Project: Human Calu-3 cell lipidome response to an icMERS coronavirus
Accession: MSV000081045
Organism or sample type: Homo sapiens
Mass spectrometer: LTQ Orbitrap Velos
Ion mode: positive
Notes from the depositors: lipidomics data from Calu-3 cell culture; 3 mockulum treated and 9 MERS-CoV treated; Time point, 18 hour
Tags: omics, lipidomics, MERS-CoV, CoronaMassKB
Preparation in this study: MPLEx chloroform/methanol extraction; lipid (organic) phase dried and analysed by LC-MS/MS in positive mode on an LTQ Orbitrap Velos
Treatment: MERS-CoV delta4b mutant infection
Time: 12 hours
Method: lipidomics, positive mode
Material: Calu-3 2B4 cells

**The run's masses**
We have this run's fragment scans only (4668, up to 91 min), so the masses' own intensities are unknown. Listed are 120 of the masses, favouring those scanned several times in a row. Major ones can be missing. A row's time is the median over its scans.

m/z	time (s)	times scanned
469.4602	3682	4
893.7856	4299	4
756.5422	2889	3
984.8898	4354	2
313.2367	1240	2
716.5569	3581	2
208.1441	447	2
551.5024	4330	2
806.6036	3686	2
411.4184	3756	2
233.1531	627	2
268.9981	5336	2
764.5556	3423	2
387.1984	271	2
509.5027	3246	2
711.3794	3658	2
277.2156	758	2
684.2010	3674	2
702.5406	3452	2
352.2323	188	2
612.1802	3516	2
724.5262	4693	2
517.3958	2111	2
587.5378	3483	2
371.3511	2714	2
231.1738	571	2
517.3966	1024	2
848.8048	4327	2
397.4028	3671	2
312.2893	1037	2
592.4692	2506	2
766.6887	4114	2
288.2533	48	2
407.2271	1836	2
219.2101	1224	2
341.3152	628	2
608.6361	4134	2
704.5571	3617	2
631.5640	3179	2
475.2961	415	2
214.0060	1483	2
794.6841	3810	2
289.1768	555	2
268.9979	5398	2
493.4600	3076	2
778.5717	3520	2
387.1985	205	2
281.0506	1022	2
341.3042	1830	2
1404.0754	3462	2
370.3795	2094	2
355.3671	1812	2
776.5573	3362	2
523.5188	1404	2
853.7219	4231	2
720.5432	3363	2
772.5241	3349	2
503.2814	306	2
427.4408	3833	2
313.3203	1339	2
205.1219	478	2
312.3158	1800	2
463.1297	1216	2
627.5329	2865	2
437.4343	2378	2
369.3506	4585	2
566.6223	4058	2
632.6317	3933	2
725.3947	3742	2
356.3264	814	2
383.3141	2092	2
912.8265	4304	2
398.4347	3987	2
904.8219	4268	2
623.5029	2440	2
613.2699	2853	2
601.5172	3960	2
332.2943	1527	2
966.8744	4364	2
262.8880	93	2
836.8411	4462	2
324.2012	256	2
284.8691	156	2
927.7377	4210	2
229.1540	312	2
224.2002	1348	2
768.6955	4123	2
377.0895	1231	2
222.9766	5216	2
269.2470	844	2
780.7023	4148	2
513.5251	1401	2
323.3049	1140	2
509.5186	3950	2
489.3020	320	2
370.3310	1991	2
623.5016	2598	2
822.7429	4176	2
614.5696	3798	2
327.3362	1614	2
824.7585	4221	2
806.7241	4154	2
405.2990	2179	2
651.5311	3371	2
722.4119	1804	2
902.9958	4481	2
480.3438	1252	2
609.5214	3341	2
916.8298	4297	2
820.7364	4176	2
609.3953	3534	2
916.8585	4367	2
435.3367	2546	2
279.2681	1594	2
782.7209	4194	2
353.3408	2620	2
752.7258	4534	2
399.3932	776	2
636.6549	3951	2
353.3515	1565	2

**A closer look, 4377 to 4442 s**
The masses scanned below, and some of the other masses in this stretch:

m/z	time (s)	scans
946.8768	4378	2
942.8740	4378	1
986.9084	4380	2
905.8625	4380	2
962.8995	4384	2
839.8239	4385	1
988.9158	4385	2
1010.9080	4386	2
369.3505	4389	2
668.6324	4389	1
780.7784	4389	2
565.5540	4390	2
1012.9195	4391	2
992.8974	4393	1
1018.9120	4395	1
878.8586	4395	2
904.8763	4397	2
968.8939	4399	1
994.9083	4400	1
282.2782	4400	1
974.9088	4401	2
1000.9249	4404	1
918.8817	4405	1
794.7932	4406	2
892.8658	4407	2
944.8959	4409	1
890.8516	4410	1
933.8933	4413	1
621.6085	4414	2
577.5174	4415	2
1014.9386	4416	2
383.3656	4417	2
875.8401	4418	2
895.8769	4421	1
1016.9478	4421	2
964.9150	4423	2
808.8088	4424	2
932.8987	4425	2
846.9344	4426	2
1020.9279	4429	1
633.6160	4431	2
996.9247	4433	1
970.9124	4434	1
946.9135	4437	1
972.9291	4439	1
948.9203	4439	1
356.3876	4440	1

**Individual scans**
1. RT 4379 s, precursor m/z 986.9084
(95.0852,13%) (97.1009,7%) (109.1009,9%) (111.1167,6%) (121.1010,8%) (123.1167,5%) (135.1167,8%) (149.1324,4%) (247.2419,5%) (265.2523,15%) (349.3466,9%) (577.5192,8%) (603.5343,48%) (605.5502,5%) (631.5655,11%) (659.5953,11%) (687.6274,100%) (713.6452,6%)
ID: Lipid: TG 60:3 (C63H116O6, [M+NH4]+).
Peak assignments: 713.6452 C47H85O4+; 687.6274 C45H83O4+; 659.5953 C43H79O4+; 631.5655 C41H75O4+; 605.5502 C39H73O4+; 603.5343 C39H71O4+; 577.5192 C37H69O4+; 349.3466 C24H45O+; 265.2523 C18H33O+; 247.2419 C18H31+; 149.1324 C11H17+; 135.1167 C10H15+; 123.1167 C9H15+; 121.1010 C9H13+; 111.1167 C8H15+; 109.1009 C8H13+; 97.1009 C7H13+; 95.0852 C7H11+

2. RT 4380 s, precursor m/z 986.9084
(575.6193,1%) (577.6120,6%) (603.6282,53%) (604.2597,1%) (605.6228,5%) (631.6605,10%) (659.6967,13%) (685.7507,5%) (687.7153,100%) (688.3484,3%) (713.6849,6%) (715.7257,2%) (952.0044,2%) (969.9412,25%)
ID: The ion is C63H120NO6+. A better scan would help confirm this.

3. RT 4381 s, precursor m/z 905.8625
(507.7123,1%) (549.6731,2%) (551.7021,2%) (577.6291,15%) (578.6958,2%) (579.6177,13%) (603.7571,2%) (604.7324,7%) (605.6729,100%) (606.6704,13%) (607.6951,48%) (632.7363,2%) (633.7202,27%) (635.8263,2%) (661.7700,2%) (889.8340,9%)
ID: Tentative composition C57H113N2O5+. A better scan would help confirm this.

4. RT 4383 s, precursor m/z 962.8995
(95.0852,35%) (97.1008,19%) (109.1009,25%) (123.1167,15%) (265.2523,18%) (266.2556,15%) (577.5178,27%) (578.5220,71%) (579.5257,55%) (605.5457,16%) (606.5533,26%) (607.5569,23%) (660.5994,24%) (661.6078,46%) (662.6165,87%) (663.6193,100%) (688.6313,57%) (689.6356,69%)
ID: Tentative composition C61H118NO6+. The selected precursor is its M+2 isotope peak.

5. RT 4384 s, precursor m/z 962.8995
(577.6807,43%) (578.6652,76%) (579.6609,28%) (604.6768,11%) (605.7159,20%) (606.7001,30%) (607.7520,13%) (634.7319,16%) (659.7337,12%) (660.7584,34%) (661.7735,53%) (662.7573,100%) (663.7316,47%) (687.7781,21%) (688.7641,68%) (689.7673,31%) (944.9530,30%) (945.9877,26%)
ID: Tentative composition C61H118NO6+. The selected precursor is its M+2 isotope peak.

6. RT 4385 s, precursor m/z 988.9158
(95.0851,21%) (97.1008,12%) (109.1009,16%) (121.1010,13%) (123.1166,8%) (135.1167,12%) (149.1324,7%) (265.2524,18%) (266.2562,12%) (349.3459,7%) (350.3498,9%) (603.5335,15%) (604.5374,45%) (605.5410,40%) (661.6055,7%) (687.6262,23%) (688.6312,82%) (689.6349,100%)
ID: Tentative composition C63H120NO6+. The selected precursor is its M+2 isotope peak.

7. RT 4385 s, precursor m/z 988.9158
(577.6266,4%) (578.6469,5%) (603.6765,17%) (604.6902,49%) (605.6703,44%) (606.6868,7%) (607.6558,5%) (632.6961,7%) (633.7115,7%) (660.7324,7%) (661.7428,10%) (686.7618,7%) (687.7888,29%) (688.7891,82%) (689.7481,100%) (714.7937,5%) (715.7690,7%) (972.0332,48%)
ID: Tentative composition C63H120NO6+. The selected precursor is its M+2 isotope peak.

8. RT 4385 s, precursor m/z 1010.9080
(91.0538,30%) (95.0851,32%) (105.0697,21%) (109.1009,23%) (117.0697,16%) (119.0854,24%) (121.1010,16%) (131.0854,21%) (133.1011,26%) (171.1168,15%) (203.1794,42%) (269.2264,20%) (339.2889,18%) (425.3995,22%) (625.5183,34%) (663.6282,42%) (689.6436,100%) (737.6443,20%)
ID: Lipid: TG 62:5 (C65H116O6, [M+NH4]+).
Peak assignments: 737.6443 C49H85O4+; 689.6436 C45H85O4+; 663.6282 C43H83O4+; 625.5183 C41H69O4+; 425.3995 C27H53O3+; 339.2889 C21H39O3+; 269.2264 C20H29+; 203.1794 C15H23+; 171.1168 C13H15+; 133.1011 C10H13+; 131.0854 C10H11+; 121.1010 C9H13+; 119.0854 C9H11+; 117.0697 C9H9+; 109.1009 C8H13+; 105.0697 C8H9+; 95.0851 C7H11+; 91.0538 C7H7+

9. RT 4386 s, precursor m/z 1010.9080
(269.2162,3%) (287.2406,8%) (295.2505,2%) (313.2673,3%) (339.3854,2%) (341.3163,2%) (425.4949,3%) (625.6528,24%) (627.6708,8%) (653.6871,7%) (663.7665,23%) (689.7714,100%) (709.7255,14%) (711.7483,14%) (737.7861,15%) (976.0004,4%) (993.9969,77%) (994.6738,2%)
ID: The ion is C65H120NO6+. A better scan would help confirm this.

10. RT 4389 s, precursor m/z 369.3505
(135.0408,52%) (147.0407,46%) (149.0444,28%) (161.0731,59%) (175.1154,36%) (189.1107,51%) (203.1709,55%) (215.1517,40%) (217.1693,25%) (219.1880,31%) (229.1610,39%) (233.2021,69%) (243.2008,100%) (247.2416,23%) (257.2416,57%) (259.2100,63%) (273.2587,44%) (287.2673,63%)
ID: Tentative composition C27H45+. A better scan would help confirm this. Much of the strong signal is not assigned to this ion.

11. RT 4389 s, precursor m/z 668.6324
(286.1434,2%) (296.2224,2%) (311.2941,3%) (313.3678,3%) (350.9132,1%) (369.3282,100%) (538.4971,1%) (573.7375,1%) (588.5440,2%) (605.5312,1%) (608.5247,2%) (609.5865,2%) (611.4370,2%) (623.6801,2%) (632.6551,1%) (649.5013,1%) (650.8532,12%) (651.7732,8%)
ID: Tentative composition C45H82NO2+. A better scan would help confirm this. Much of the strong signal is not assigned to this ion.

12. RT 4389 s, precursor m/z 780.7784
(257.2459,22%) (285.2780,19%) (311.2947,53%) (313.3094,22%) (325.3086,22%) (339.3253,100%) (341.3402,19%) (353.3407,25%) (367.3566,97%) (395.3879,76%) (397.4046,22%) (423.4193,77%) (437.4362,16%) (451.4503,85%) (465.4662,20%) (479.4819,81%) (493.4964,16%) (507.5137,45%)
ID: Tentative composition C50H102NO4+.
Peak assignments: 507.5137 C34H67O2+; 493.4964 C33H65O2+; 479.4819 C32H63O2+; 465.4662 C31H61O2+; 451.4503 C30H59O2+; 437.4362 C29H57O2+; 423.4193 C28H55O2+; 397.4046 C26H53O2+; 395.3879 C26H51O2+; 367.3566 C24H47O2+; 353.3407 C23H45O2+; 341.3402 C22H45O2+; 339.3253 C22H43O2+; 325.3086 C21H41O2+; 313.3094 C20H41O2+; 311.2947 C20H39O2+; 285.2780 C18H37O2+

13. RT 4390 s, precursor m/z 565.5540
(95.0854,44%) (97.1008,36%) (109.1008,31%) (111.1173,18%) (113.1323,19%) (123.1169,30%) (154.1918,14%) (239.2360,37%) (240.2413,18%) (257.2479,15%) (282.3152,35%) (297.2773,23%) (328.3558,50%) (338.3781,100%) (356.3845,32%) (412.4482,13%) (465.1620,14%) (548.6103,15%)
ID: Fragments with one fitting formula: 123.1169 C9H15+, 113.1323 C8H17+, 111.1173 C8H15+, 109.1008 C8H13+, 97.1008 C7H13+, 95.0854 C7H11+.

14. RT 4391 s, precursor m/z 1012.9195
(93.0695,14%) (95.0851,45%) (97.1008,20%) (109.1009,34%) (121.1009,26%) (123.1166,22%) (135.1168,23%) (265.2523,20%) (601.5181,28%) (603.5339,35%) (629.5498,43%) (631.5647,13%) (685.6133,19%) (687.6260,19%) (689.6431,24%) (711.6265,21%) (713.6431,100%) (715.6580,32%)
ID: Level 3: TG 62:4 | C65H118O6 | [M+NH4]+.
Peak assignments: 715.6580 C47H87O4+; 713.6431 C47H85O4+; 711.6265 C47H83O4+; 689.6431 C45H85O4+; 687.6260 C45H83O4+; 685.6133 C45H81O4+; 631.5647 C41H75O4+; 629.5498 C41H73O4+; 603.5339 C39H71O4+; 601.5181 C39H69O4+; 265.2523 C18H33O+; 135.1168 C10H15+; 123.1166 C9H15+; 121.1009 C9H13+; 109.1009 C8H13+; 97.1008 C7H13+; 95.0851 C7H11+; 93.0695 C7H9+

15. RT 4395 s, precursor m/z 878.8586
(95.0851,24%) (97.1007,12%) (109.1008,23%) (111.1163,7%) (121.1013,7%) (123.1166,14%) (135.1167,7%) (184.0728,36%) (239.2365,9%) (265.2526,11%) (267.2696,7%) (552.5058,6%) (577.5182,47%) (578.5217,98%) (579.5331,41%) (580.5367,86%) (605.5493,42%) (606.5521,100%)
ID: Fragments with one fitting formula: 135.1167 C10H15+, 123.1166 C9H15+, 121.1013 C9H13+, 111.1163 C8H15+, 109.1008 C8H13+, 97.1007 C7H13+, 95.0851 C7H11+.

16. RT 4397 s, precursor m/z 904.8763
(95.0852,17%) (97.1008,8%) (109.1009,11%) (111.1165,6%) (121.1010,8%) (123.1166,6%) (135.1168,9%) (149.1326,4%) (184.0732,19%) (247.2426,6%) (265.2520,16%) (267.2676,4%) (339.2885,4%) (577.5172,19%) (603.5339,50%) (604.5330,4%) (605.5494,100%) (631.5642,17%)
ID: Fragments with one fitting formula: 135.1168 C10H15+, 123.1166 C9H15+, 121.1010 C9H13+, 111.1165 C8H15+, 109.1009 C8H13+, 97.1008 C7H13+, 95.0852 C7H11+.

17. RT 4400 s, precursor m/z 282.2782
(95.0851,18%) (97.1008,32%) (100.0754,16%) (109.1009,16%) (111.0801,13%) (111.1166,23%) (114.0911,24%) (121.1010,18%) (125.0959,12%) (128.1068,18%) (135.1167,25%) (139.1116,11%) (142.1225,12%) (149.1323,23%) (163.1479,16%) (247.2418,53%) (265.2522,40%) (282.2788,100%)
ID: FA 18:1 amide, C18H35NO, [M+H]+ (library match).
Peak assignments: 282.2788 precursor; 265.2522 C18H33O+ (NH3 lost); 247.2418 C18H31+ (H2O + NH3 lost); 149.1323 C11H17+; 142.1225 C8H16NO+ (C10H20 lost); 139.1116 C9H15O+ (C9H21N lost); 135.1167 C10H15+; 128.1068 C7H14NO+ (C11H22 lost); 125.0959 C8H13O+ (C10H23N lost); 121.1010 C9H13+; 114.0911 C6H12NO+ (C12H24 lost); 111.1166 C8H15+ (C10H21NO lost); 111.0801 C7H11O+ (C11H25N lost); 109.1009 C8H13+ (C10H23NO lost); 100.0754 C5H10NO+ (C13H26 lost); 97.1008 C7H13+ (C11H23NO lost); 95.0851 C7H11+ (C11H25NO lost)

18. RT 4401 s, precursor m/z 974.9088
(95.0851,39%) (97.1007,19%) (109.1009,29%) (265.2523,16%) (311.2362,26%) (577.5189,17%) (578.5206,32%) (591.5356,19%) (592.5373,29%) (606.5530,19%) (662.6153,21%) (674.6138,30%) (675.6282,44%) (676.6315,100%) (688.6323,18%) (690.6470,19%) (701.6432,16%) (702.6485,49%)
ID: [M+NH4]+ of TG 59:2, C62H116O6 (rule-based lipid annotation).
Peak assignments: 702.6485 C46H86O4+•; 701.6432 C46H85O4+; 675.6282 C44H83O4+; 591.5356 C38H71O4+; 577.5189 C37H69O4+; 311.2362 C22H31O+; 265.2523 C18H33O+; 109.1009 C8H13+; 97.1007 C7H13+; 95.0851 C7H11+

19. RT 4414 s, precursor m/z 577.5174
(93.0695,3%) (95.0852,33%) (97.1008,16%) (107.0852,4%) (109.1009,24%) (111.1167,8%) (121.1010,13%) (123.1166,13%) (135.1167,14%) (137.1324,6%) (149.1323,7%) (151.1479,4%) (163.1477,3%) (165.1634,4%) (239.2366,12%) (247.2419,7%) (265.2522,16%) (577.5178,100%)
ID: The ion is C37H69O4+. Class: Glycerolipids.
Peak assignments: 577.5178 precursor; 265.2522 C18H33O+; 247.2419 C18H31+; 239.2366 C16H31O+; 165.1634 C12H21+; 163.1477 C12H19+; 151.1479 C11H19+; 149.1323 C11H17+; 137.1324 C10H17+; 135.1167 C10H15+; 123.1166 C9H15+; 121.1010 C9H13+; 111.1167 C8H15+; 109.1009 C8H13+; 107.0852 C8H11+; 97.1008 C7H13+; 95.0852 C7H11+; 93.0695 C7H9+

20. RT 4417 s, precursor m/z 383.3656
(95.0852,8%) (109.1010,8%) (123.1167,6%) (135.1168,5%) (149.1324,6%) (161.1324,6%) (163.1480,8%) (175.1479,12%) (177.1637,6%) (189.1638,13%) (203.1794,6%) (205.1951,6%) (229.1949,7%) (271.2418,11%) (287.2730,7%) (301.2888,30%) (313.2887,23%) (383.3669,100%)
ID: The ion is C28H47+. Class: Steroids and steroid derivatives.
Peak assignments: 383.3669 precursor; 313.2887 C23H37+ (C5H10 lost); 301.2888 C22H37+ (C6H10 lost); 287.2730 C21H35+ (C7H12 lost); 271.2418 C20H31+ (C8H16 lost); 229.1949 C17H25+ (C11H22 lost); 205.1951 C15H25+ (C13H22 lost); 203.1794 C15H23+ (C13H24 lost); 189.1638 C14H21+ (C14H26 lost); 177.1637 C13H21+; 175.1479 C13H19+; 163.1480 C12H19+; 161.1324 C12H17+; 149.1324 C11H17+; 135.1168 C10H15+; 123.1167 C9H15+; 109.1010 C8H13+; 95.0852 C7H11+

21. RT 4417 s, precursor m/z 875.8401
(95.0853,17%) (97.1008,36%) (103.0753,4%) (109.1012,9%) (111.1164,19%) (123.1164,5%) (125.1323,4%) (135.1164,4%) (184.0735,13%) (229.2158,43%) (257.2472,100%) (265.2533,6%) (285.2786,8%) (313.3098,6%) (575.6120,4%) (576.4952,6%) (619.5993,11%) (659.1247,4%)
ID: Likely formula C57H110O5 ([M+H]+, ion C57H111O5+). Class: Glycerolipids.
Peak assignments: 619.5993 C41H79O3+; 575.6120 C40H79O+; 313.3098 C20H41O2+; 285.2786 C18H37O2+; 265.2533 C18H33O+; 257.2472 C16H33O2+; 229.2158 C14H29O2+; 135.1164 C10H15+; 123.1164 C9H15+; 111.1164 C8H15+; 109.1012 C8H13+; 103.0753 C5H11O2+; 97.1008 C7H13+; 95.0853 C7H11+

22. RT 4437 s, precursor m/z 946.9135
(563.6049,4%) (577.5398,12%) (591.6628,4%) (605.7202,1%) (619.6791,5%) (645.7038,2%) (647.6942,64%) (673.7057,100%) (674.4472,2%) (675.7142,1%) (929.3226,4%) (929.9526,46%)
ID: Tentative composition C61H120NO5+. A better scan would help confirm this.

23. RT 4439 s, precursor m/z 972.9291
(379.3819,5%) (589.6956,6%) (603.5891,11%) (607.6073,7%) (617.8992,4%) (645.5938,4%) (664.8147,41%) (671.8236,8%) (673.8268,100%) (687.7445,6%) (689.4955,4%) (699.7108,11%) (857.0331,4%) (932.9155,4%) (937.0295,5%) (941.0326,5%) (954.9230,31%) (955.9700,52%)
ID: Likely formula C63H121NO5 ([M+H]+, ion C63H122NO5+).

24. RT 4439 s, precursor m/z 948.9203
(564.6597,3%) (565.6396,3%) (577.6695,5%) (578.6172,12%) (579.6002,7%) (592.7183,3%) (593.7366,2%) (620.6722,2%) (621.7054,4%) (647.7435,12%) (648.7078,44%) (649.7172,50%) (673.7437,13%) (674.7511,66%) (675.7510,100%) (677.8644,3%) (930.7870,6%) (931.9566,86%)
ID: Tentative composition C61H120NO5+. The selected precursor is its M+2 isotope peak.

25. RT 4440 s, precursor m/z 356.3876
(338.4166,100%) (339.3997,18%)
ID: The ion is C23H50NO+. A better scan would help confirm this. Much of the strong signal is not assigned to this ion.

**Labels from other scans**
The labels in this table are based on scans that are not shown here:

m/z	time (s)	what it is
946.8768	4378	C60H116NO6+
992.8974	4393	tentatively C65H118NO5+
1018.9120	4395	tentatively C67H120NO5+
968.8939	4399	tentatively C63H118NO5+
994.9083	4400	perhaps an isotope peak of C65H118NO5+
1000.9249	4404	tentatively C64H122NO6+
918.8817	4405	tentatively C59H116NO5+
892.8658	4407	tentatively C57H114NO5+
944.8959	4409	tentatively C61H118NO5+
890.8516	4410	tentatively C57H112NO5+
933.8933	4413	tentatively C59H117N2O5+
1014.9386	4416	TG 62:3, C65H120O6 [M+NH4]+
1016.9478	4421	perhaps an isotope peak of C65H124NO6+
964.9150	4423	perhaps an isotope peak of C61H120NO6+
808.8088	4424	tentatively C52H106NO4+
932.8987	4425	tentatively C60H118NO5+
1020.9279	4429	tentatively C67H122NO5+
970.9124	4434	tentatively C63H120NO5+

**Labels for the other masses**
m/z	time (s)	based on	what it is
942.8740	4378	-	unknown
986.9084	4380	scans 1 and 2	TG 60:3, C63H116O6 [M+NH4]+
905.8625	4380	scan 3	tentatively C57H113N2O5+
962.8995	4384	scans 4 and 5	perhaps an isotope peak of C61H118NO6+
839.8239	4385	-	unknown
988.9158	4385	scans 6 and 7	perhaps an isotope peak of C63H120NO6+
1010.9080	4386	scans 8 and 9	TG 62:5, C65H116O6 [M+NH4]+
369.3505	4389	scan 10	tentatively C27H45+ (the spectrum may be mixed)
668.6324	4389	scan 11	tentatively C45H82NO2+ (the spectrum may be mixed)
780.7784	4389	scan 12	tentatively C50H102NO4+
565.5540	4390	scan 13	unknown
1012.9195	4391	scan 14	TG 62:4, C65H118O6 [M+NH4]+
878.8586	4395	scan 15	unknown
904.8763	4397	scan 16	unknown
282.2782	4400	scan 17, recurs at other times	putatively FA 18:1 amide, C18H35NO [M+H]+, usually a lab contaminant (perhaps background, or a peak's tail)
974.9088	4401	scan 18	TG 59:2, C62H116O6 [M+NH4]+
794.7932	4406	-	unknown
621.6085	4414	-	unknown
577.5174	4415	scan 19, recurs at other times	C37H69O4+ (perhaps background, or a peak's tail)
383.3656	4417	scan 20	C28H47+
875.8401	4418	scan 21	probably C57H110O5 [M+H]+
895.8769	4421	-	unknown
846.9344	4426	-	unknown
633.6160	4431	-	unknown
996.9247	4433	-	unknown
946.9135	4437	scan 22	tentatively C61H120NO5+
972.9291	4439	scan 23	probably C63H121NO5 [M+H]+
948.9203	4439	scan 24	perhaps an isotope peak of C61H120NO5+
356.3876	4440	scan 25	probably C23H50NO+ (the spectrum may be mixed)